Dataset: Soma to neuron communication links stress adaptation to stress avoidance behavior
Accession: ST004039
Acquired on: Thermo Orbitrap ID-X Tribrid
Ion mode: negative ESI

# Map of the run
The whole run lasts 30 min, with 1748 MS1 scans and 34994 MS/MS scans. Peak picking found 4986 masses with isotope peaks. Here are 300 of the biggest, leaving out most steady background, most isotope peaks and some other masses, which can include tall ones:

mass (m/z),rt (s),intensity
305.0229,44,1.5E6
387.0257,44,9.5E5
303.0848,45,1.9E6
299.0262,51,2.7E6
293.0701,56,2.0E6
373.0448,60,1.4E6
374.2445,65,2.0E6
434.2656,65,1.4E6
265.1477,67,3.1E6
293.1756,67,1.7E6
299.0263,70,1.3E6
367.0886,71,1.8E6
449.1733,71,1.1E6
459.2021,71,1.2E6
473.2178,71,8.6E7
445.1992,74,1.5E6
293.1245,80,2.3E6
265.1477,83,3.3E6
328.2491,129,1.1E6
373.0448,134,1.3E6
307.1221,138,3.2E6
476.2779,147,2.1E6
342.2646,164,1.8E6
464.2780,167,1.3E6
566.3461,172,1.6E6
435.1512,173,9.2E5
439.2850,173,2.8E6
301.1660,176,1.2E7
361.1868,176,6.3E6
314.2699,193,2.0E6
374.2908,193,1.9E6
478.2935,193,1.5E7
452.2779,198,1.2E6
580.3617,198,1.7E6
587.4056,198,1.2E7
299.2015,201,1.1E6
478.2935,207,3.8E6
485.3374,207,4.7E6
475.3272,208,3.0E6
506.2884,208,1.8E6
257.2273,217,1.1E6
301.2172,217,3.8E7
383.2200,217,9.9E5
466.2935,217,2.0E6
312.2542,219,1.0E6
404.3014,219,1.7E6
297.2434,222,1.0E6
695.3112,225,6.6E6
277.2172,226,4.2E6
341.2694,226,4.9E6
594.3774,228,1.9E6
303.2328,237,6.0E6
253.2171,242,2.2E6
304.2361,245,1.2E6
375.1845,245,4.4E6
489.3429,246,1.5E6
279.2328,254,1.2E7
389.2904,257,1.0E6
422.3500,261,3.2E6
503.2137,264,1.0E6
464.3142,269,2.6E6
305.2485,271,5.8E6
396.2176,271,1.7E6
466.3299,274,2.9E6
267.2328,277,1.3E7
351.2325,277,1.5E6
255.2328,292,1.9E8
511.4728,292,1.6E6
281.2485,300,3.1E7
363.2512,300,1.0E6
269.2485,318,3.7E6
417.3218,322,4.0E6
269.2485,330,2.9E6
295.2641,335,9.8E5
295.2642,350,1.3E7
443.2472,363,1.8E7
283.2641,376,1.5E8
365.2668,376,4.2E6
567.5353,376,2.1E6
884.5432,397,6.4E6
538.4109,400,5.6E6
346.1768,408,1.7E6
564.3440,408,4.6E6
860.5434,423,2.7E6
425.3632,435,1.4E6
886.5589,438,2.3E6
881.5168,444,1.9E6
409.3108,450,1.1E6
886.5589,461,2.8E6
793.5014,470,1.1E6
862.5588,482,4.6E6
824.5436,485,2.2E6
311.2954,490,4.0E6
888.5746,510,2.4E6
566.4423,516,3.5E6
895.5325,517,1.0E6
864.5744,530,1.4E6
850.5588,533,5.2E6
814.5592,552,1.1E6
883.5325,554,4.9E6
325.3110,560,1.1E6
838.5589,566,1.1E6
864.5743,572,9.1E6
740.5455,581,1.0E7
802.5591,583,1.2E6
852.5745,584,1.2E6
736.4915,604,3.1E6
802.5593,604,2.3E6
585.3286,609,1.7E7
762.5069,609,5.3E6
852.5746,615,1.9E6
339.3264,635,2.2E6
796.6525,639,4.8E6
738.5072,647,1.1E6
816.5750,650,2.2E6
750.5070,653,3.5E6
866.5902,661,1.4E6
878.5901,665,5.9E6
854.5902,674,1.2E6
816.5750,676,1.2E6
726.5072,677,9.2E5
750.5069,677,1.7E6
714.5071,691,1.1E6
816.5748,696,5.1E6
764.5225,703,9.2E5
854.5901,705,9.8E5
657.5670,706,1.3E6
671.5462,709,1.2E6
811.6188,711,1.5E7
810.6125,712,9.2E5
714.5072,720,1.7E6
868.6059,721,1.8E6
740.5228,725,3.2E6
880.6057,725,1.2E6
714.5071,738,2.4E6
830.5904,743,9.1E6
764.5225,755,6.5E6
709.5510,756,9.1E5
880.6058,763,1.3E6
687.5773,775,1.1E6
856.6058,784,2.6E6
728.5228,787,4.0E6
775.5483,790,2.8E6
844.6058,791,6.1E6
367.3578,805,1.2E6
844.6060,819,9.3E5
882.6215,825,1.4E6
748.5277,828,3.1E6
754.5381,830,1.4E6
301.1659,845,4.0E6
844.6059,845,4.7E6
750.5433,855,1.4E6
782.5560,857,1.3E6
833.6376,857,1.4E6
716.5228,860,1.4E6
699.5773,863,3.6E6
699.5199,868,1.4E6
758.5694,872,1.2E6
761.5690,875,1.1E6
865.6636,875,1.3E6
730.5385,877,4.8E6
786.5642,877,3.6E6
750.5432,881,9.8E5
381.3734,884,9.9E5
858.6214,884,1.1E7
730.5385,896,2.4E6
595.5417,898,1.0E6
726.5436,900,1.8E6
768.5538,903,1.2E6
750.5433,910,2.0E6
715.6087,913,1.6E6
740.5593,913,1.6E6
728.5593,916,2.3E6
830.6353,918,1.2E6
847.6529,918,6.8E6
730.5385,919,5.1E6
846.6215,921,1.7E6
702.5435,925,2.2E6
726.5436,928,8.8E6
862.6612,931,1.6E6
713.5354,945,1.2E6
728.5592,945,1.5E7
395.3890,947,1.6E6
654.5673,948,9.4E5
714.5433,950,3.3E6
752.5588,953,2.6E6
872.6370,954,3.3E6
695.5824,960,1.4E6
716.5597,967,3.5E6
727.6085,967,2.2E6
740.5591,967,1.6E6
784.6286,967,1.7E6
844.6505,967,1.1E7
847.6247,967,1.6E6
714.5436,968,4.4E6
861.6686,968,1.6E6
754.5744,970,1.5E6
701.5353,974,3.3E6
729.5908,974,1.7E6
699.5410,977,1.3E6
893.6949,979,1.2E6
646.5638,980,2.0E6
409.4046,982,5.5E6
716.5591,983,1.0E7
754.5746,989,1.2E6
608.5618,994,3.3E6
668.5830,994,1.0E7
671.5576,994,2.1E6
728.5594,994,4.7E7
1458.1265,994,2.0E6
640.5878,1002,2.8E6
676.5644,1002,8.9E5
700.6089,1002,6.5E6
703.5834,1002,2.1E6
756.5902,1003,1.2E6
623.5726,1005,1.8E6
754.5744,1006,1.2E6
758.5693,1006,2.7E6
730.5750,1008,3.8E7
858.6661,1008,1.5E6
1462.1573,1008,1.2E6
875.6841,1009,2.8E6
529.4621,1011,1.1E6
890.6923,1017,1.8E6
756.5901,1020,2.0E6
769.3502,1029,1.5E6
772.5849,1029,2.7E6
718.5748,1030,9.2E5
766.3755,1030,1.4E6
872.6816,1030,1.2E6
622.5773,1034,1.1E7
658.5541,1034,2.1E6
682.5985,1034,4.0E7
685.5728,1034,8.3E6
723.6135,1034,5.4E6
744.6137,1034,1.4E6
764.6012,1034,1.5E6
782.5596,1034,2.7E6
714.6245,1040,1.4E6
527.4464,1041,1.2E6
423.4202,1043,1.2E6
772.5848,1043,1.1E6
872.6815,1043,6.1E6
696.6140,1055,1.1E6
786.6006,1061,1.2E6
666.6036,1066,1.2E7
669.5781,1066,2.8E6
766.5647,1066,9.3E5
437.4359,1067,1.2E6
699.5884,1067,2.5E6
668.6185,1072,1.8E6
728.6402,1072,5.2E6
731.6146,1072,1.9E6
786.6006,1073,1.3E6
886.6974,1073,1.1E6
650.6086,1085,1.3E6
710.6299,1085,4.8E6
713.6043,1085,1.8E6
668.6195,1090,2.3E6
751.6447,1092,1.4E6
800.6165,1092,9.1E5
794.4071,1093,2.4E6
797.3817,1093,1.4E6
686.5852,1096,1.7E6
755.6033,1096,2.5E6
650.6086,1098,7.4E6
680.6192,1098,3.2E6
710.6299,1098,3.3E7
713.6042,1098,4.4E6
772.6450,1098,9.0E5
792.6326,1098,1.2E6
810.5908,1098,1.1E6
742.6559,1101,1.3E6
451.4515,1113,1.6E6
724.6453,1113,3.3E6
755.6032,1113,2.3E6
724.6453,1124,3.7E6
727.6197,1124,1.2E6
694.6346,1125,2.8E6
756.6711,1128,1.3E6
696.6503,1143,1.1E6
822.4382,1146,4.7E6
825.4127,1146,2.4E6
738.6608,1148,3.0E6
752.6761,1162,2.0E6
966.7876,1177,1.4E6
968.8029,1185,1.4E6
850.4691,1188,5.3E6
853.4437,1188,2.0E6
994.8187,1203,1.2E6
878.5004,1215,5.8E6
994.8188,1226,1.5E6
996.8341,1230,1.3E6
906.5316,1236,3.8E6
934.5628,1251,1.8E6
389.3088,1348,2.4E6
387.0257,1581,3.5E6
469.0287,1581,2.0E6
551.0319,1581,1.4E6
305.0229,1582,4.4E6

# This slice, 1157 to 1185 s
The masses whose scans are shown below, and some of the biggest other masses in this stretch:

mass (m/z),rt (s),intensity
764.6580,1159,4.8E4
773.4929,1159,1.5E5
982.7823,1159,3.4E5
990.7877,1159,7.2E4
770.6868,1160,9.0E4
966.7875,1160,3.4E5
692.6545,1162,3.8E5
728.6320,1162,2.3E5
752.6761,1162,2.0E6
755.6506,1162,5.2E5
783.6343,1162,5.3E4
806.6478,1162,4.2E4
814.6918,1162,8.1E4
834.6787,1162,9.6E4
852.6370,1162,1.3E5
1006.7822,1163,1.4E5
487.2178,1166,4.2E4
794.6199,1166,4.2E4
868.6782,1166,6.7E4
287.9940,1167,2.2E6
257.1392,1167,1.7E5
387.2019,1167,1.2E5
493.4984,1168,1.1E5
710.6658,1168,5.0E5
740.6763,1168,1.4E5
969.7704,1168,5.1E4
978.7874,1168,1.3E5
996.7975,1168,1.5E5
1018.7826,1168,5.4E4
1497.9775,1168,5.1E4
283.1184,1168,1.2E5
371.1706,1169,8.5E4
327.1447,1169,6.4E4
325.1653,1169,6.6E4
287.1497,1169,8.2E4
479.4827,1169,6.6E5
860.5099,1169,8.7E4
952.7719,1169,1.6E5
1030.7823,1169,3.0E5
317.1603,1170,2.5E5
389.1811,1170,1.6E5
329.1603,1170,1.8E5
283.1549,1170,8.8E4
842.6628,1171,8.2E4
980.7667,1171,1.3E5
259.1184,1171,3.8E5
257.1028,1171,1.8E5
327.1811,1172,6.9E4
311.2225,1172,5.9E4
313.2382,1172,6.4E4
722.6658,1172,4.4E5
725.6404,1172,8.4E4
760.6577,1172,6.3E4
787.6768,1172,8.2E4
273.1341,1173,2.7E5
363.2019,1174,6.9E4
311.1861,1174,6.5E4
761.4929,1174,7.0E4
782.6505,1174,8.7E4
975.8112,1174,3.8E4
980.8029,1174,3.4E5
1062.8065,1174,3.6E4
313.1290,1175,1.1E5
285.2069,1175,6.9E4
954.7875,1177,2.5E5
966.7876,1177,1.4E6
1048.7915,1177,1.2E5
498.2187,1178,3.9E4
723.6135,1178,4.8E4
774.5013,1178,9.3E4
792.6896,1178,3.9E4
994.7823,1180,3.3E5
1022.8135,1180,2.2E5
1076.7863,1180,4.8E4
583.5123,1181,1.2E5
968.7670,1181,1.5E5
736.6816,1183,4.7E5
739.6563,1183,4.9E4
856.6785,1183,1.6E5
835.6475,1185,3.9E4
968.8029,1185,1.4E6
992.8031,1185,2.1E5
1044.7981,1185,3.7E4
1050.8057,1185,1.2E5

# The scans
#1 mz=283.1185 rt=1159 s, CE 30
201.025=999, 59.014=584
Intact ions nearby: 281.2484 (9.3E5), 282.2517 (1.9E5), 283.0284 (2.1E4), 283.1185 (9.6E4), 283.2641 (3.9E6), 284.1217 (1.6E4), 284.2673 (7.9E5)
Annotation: The ion is C14H19O6-. This scan alone may not settle the call. The spectrum may be mixed.

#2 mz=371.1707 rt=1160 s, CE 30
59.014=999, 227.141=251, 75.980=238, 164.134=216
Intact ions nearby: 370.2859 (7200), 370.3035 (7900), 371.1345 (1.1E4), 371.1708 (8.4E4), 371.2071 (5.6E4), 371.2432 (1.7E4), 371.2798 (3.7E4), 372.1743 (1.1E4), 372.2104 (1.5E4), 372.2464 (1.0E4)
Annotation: The ion is C18H27O8-. This scan alone may not settle the call. The spectrum may be mixed.
Assigned peaks:
59.014 C2H3O2-

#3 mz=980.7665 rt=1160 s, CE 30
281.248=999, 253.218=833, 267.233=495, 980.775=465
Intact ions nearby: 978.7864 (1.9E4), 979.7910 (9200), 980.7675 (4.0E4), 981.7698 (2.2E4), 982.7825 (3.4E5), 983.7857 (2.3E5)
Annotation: Best ion formula, uncertain: C57H107NO9P-.
Candidates for C57H108NO9P [M-H]-, with the chance of each:
CCCCCCC=CCCCCCCCC(=O)OC(COC(=O)CCCCCCCC=CCCCCCCCC)COP(=O)(O)OCCNC(=O)CCCCCCCCCCCCCCCCC 0.06
CCCCCCC=CCCCCCCCC(=O)OCC(COP(=O)(O)OCCNC(=O)CCCCCCCCCCCCCCCCC)OC(=O)CCCCC=CCCCCCCCCCCC 0.04
CCCCCCCCC=CCCCCCCCCCCCCCCCC(=O)OC(COC(=O)CCCCC=CCCCCCCCCCCC)COP(=O)(O)OCCNC(=O)CCCCCCC 0.03
not listed 0.87
Assigned peaks:
253.218 C16H29O2-
267.233 C17H31O2-
281.248 C18H33O2-
980.775 C57H107NO9P- precursor

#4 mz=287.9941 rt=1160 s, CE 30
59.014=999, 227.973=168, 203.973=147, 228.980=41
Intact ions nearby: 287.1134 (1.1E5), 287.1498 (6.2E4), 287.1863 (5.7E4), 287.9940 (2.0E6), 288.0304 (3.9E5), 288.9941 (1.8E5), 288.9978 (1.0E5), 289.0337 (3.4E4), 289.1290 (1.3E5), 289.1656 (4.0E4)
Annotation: Precursor loses C2H4O2 to 227.973. Candidate ion formulas, none certain: C8H8N3O5P2-, score 0.54. The first would be C8H9N3O5P2 as [M-H]-. If C8H8N3O5P2-: fragments: 227.973 C6H4N3O3P2-, 203.973 C4H4N3O3P2-, 59.014 C2H3O2-. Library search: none.

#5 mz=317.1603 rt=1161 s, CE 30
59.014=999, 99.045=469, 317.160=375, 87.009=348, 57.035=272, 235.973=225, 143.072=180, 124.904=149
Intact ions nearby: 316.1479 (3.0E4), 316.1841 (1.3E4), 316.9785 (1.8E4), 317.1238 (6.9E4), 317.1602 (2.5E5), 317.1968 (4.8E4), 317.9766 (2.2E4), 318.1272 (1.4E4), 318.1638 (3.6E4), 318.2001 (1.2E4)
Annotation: The ion is C15H25O7-.
Assigned peaks:
57.035 C3H5O-
59.014 C2H3O2-
87.009 C3H3O3-
99.045 C5H7O2-
143.072 C7H11O3-
317.160 C15H25O7- precursor

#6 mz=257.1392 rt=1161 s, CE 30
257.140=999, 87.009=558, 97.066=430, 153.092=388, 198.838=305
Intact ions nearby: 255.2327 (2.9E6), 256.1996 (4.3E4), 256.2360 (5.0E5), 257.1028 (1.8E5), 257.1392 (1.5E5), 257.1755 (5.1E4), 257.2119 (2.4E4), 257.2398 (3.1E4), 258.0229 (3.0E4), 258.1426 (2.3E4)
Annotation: The ion is C13H21O5-.
Assigned peaks:
87.009 C3H3O3-
97.066 C6H9O-
153.092 C9H13O2-
257.140 C13H21O5- precursor

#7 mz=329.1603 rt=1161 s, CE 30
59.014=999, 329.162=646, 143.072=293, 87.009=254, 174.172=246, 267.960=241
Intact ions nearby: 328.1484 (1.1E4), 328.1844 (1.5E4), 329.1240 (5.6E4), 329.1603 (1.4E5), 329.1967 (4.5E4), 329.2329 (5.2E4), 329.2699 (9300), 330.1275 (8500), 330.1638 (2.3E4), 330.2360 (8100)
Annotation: Best ion formula, uncertain: C16H25O7-. The spectrum may be mixed.
Assigned peaks:
59.014 C2H3O2-
87.009 C3H3O3-
143.072 C7H11O3-
329.162 C16H25O7- precursor

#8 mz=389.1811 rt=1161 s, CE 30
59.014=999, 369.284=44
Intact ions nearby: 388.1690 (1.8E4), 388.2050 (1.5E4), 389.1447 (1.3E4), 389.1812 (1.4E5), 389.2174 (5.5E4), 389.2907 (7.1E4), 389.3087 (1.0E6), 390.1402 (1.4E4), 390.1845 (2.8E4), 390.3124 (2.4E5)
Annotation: Best ion formula, uncertain: C18H29O9-. The spectrum may be mixed.
Assigned peaks:
59.014 C2H3O2-

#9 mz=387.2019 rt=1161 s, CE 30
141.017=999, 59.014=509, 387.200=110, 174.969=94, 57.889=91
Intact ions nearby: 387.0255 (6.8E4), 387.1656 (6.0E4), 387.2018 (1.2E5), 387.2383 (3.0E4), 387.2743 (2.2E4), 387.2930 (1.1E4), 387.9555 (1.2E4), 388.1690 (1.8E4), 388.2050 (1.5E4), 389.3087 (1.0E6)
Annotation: Best ion formula, uncertain: C19H31O8-. This ion alone may not settle the call. Some main peaks are unassigned, so the spectrum may be mixed. The spectrum may be mixed.

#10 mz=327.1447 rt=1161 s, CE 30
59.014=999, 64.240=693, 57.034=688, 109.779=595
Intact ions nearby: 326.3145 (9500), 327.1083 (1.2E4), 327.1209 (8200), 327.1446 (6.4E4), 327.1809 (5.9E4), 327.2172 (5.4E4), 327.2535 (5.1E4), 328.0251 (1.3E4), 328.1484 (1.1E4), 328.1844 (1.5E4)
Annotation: The ion is C16H23O7-. This ion alone may not settle the call. The spectrum may be mixed.
Assigned peaks:
57.034 C3H5O-
59.014 C2H3O2-

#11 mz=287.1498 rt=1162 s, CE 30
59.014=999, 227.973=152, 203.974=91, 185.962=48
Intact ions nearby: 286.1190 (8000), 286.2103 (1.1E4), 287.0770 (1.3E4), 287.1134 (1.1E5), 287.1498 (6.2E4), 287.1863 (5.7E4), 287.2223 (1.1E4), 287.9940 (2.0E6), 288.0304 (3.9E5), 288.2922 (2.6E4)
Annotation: Best ion formula, uncertain: C14H23O6-. The spectrum may be mixed.
Assigned peaks:
59.014 C2H3O2-

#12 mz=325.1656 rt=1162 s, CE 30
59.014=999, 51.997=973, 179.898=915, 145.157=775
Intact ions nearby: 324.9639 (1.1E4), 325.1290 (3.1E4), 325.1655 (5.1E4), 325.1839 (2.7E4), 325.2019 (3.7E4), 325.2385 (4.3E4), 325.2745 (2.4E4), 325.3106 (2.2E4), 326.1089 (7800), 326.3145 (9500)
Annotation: Best ion formula, uncertain: C17H25O6-. This ion alone may not settle the call. The spectrum may be mixed.

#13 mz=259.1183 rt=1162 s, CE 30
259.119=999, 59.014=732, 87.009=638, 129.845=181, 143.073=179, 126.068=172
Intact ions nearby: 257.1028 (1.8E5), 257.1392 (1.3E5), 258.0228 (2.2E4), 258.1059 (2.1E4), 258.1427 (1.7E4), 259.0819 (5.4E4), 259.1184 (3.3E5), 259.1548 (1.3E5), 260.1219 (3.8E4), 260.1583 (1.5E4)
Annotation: The ion is C12H19O6-.
Assigned peaks:
59.014 C2H3O2-
87.009 C3H3O3-
259.119 C12H19O6- precursor

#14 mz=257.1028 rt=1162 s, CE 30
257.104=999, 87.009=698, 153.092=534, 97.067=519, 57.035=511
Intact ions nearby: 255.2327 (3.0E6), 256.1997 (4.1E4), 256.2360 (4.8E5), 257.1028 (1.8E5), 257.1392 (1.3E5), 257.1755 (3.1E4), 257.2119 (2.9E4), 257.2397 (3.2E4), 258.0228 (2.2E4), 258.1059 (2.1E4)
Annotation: The ion is C12H17O6-.
Assigned peaks:
57.035 C3H5O-
87.009 C3H3O3-
97.067 C6H9O-
153.092 C9H13O2-
257.104 C12H17O6- precursor

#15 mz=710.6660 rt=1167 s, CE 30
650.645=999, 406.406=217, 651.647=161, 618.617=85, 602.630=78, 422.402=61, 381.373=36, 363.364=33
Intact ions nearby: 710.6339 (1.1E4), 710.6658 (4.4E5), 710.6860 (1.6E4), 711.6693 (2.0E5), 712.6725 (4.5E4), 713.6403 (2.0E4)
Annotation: [M+CH3COO]- of Cer 42:0;O2, C42H85NO3.
Assigned peaks:
406.406 C27H52NO-
650.645 C42H84NO3- loss of C2H4O2

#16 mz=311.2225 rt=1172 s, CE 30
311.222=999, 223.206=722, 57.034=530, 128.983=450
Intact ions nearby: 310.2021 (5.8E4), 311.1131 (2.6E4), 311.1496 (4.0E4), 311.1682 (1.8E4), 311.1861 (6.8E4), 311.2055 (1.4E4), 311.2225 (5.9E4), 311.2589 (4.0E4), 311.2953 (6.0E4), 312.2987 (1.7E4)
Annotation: The ion is C18H31O4-.
Assigned peaks:
57.034 C3H5O-
223.206 C15H27O- loss of C3H4O3
311.222 C18H31O4- precursor

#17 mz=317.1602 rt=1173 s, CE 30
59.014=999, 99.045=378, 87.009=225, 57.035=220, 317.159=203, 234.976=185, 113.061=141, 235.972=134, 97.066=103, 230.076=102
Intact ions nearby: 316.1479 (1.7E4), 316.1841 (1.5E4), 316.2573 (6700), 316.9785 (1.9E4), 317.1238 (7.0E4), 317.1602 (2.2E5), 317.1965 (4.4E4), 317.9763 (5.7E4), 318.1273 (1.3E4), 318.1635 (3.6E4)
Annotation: Best ion formula, uncertain: C15H25O7-.
Assigned peaks:
57.035 C3H5O-
59.014 C2H3O2-
87.009 C3H3O3-
97.066 C6H9O-
99.045 C5H7O2-
113.061 C6H9O2-
317.159 C15H25O7- precursor

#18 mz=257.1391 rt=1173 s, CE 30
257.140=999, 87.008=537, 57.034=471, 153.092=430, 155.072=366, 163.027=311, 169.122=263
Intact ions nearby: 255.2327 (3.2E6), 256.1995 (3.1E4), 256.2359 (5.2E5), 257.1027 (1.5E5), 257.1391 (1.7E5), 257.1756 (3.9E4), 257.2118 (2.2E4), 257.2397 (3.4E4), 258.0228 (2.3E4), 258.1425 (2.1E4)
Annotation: The ion is C13H21O5-.
Assigned peaks:
57.034 C3H5O-
87.008 C3H3O3-
153.092 C9H13O2-
155.072 C8H11O3-
257.140 C13H21O5- precursor

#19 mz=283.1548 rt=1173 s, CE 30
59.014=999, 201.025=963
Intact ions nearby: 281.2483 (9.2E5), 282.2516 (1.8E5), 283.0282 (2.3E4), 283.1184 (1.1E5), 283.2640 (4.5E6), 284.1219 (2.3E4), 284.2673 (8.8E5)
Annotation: Best ion formula, uncertain: C15H23O5-. This ion alone may not settle the call. The spectrum may be mixed.
Assigned peaks:
59.014 C2H3O2-

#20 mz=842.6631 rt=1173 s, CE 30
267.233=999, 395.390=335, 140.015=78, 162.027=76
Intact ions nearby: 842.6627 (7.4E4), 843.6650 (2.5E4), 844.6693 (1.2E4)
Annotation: C48H93NO8P-; most likely C48H94NO8P as [M-H]-. No structure assigned.
Assigned peaks:
267.233 C17H31O2-
395.390 C26H51O2-

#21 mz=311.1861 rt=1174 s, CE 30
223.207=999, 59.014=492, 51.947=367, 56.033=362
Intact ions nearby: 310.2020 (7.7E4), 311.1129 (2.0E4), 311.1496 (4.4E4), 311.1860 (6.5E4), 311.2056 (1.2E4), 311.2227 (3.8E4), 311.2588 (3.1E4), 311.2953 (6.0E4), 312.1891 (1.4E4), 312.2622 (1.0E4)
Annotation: The ion is C17H27O5-.
Assigned peaks:
59.014 C2H3O2-
223.207 C15H27O- loss of C2O4

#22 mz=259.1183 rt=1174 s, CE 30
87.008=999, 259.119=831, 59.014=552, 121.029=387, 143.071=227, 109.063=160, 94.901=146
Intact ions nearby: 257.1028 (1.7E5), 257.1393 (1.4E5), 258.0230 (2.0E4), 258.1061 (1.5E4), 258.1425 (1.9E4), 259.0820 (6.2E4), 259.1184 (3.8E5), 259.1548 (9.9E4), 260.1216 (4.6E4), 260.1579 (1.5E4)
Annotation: The ion is C12H19O6-.
Assigned peaks:
59.014 C2H3O2-
87.008 C3H3O3-
121.029 C7H5O2-
143.071 C7H11O3-
259.119 C12H19O6- precursor

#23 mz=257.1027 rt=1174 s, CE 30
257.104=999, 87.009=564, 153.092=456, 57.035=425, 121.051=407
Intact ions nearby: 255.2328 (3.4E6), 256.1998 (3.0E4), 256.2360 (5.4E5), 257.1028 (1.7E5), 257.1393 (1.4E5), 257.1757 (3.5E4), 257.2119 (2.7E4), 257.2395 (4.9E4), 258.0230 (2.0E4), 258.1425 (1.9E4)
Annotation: The ion is C12H17O6-.
Assigned peaks:
57.035 C3H5O-
87.009 C3H3O3-
121.051 C4H9O4-
153.092 C9H13O2-
257.104 C12H17O6- precursor

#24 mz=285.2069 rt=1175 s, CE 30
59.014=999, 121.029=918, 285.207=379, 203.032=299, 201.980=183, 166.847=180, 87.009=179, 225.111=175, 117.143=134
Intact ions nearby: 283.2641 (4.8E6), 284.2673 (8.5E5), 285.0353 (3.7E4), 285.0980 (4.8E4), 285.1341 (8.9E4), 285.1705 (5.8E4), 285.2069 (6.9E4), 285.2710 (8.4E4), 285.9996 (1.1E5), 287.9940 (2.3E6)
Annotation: The ion is C16H29O4-.
Assigned peaks:
59.014 C2H3O2-
87.009 C3H3O3-
121.029 C7H5O2-
285.207 C16H29O4- precursor

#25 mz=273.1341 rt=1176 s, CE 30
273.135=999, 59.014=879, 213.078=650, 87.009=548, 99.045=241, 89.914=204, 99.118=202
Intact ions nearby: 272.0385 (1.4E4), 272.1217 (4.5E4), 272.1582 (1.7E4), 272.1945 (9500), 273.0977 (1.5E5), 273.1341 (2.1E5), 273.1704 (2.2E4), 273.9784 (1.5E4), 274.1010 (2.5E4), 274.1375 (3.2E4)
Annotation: The ion is C13H21O6-.
Assigned peaks:
59.014 C2H3O2-
87.009 C3H3O3-
99.045 C5H7O2-
99.118 C7H15-
213.078 C10H13O5- loss of C3H8O
273.135 C13H21O6- precursor

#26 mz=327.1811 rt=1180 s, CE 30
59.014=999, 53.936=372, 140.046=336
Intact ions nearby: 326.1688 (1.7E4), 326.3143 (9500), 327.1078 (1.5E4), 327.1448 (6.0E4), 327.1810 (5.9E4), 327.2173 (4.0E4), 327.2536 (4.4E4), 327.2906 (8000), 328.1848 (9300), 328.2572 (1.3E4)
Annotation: Best ion formula, uncertain: C17H27O6-. The spectrum may be mixed.
Assigned peaks:
59.014 C2H3O2-

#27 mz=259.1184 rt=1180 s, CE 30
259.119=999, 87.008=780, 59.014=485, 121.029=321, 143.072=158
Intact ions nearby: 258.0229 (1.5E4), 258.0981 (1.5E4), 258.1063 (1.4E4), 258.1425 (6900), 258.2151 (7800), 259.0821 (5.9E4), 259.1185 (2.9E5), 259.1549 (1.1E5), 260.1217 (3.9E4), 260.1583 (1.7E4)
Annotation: The ion is C12H19O6-.
Assigned peaks:
59.014 C2H3O2-
87.008 C3H3O3-
121.029 C7H5O2-
259.119 C12H19O6- precursor

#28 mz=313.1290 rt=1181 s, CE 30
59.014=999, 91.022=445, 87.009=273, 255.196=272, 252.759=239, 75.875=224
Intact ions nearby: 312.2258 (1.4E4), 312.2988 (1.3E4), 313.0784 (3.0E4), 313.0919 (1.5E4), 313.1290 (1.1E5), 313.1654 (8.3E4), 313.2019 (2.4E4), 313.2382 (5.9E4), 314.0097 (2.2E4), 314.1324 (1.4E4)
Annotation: The ion is C15H21O7-. This ion alone may not settle the call.
Assigned peaks:
59.014 C2H3O2-
87.009 C3H3O3-

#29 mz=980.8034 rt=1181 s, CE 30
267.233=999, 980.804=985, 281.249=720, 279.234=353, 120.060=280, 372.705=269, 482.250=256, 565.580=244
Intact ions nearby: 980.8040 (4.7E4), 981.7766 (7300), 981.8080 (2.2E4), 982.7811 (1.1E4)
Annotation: C58H111NO8P-; most likely C58H112NO8P as [M-H]-. No structure assigned. This scan alone may not settle the call.
Candidates for C58H112NO8P [M-H]-, with the chance of each:
CCCCCCCCC=CCCCCCCCC(=O)OC(COC=CCCCCCCCCCCCCC(C)C)COP(=O)(O)OCCNC(=O)CCCCCCCCCCCCCCCCC 0.12
not listed 0.88
Assigned peaks:
267.233 C17H31O2-
279.234 C18H31O2-
281.249 C18H33O2-
980.804 C58H111NO8P- precursor

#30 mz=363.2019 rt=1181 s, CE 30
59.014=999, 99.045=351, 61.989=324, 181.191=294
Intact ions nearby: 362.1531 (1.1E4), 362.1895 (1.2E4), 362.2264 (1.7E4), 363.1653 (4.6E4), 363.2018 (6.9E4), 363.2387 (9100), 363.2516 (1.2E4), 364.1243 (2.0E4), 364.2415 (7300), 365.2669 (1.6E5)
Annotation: The ion is C17H31O8-.
Assigned peaks:
59.014 C2H3O2-
99.045 C5H7O2-

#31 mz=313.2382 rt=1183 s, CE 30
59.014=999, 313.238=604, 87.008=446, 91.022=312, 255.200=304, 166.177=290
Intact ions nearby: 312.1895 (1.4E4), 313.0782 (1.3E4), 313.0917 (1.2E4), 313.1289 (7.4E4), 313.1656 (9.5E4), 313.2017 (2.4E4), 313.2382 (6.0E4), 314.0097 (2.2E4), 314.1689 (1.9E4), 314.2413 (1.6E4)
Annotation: The ion is C18H33O4-.
Assigned peaks:
59.014 C2H3O2-
87.008 C3H3O3-
313.238 C18H33O4- precursor

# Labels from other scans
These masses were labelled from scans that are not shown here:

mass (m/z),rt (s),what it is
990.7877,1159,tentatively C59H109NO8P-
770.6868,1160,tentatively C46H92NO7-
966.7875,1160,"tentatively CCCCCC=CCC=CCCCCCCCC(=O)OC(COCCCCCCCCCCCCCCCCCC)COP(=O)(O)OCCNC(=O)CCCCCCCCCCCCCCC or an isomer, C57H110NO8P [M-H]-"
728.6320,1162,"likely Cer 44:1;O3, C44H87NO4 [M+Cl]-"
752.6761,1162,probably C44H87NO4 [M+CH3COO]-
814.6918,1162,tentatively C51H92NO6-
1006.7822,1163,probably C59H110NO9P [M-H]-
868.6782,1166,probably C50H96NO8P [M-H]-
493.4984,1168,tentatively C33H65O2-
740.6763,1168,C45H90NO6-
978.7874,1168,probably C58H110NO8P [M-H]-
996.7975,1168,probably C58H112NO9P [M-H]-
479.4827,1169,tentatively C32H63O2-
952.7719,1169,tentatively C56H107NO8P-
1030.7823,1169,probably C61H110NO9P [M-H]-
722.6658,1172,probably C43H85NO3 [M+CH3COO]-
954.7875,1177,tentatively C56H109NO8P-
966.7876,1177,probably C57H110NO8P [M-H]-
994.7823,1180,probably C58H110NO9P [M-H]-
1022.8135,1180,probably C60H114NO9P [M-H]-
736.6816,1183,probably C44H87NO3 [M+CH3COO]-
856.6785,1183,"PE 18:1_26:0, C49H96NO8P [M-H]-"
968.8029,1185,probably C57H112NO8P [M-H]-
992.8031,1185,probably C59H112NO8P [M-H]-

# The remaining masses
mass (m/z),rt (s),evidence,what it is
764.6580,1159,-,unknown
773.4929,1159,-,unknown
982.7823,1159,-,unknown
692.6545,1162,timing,probably [M-H]- of the molecule that gives 728.6320 (likely Cer 44:1;O3)
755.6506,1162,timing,probably [M+NO3]- of the molecule that gives 728.6320 (likely Cer 44:1;O3)
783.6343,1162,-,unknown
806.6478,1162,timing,probably [M+CF3COO]- of the molecule that gives 728.6320 (likely Cer 44:1;O3)
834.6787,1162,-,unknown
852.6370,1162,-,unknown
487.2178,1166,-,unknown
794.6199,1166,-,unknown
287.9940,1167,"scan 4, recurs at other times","unknown (perhaps background, or a peak's tail)"
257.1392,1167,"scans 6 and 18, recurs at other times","C13H21O5- (perhaps background, or a peak's tail)"
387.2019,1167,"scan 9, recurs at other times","tentatively C19H31O8- (the spectrum may be mixed) (perhaps background, or a peak's tail)"
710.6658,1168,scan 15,"Cer 42:0;O2, C42H85NO3 [M+CH3COO]-"
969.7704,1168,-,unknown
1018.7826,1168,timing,probably [M+Na-2H]- of the molecule that gives 996.7975 (C58H112NO9P)
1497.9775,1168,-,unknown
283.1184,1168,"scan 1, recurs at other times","probably C14H19O6- (the spectrum may be mixed) (perhaps background, or a peak's tail)"
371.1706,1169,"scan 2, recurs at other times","probably C18H27O8- (the spectrum may be mixed) (perhaps background, or a peak's tail)"
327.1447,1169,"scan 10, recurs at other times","probably C16H23O7- (the spectrum may be mixed) (perhaps background, or a peak's tail)"
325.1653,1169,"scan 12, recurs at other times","tentatively C17H25O6- (the spectrum may be mixed) (perhaps background, or a peak's tail)"
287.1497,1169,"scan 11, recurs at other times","tentatively C14H23O6- (the spectrum may be mixed) (perhaps background, or a peak's tail)"
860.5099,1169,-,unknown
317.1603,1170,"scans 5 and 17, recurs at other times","C15H25O7- (perhaps background, or a peak's tail)"
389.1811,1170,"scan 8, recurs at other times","tentatively C18H29O9- (the spectrum may be mixed) (perhaps background, or a peak's tail)"
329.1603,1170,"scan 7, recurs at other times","tentatively C16H25O7- (the spectrum may be mixed) (perhaps background, or a peak's tail)"
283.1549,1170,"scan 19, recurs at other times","tentatively C15H23O5- (the spectrum may be mixed) (perhaps background, or a peak's tail)"
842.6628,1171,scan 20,probably C48H94NO8P [M-H]-
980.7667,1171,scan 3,tentatively C57H107NO9P-
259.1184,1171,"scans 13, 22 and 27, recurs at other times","C12H19O6- (perhaps background, or a peak's tail)"
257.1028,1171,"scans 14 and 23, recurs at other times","C12H17O6- (perhaps background, or a peak's tail)"
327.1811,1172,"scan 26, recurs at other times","tentatively C17H27O6- (the spectrum may be mixed) (perhaps background, or a peak's tail)"
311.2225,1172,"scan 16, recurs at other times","C18H31O4- (perhaps background, or a peak's tail)"
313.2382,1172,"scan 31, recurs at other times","C18H33O4- (perhaps background, or a peak's tail)"
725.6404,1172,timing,probably [M+NO3]- of the molecule that gives 722.6658 (C43H85NO3)
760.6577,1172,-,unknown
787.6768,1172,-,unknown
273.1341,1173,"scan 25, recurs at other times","C13H21O6- (perhaps background, or a peak's tail)"
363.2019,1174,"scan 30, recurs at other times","C17H31O8- (perhaps background, or a peak's tail)"
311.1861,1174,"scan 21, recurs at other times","C17H27O5- (perhaps background, or a peak's tail)"
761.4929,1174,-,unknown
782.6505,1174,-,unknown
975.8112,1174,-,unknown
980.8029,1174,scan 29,probably C58H112NO8P [M-H]-
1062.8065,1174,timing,probably [M-H+CH3COONa]- of the molecule that gives 980.8029 (C58H112NO8P)
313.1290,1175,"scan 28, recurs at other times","probably C15H21O7- (perhaps background, or a peak's tail)"
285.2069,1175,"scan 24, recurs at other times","C16H29O4- (perhaps background, or a peak's tail)"
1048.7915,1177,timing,probably [M-H+CH3COONa]- of the molecule that gives 966.7876 (C57H110NO8P)
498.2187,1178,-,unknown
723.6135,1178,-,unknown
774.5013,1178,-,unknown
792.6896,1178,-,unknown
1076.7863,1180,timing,probably [M-H+CH3COONa]- of the molecule that gives 994.7823 (C58H110NO9P)
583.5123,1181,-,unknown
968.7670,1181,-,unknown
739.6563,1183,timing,probably [M+NO3]- of the molecule that gives 736.6816 (C44H87NO3)
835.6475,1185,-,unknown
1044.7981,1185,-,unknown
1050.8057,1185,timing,probably [M-H+CH3COONa]- of the molecule that gives 968.8029 (C57H112NO8P)

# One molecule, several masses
- At 1162 s, 4 masses probably come from one molecule, likely Cer 44:1;O3 (C44H87NO4): 728.6320 [M+Cl]-, 692.6545 [M-H]-, 755.6506 [M+NO3]- and 806.6478 [M+CF3COO]-.
- At 1168 s, 2 masses probably come from one molecule, C58H112NO9P: 996.7975 [M-H]- and 1018.7826 [M+Na-2H]-.
- At 1172 s, 2 masses probably come from one molecule, C43H85NO3: 722.6658 [M+CH3COO]- and 725.6404 [M+NO3]-.
- At 1174 s, 2 masses probably come from one molecule, C58H112NO8P: 980.8029 [M-H]- and 1062.8065 [M-H+CH3COONa]-.
- At 1177 s, 2 masses probably come from one molecule, C57H110NO8P: 966.7876 [M-H]- and 1048.7915 [M-H+CH3COONa]-.
- At 1180 s, 2 masses probably come from one molecule, C58H110NO9P: 994.7823 [M-H]- and 1076.7863 [M-H+CH3COONa]-.
- At 1183 s, 2 masses probably come from one molecule, C44H87NO3: 736.6816 [M+CH3COO]- and 739.6563 [M+NO3]-.
- At 1185 s, 2 masses probably come from one molecule, C57H112NO8P: 968.8029 [M-H]- and 1050.8057 [M-H+CH3COONa]-.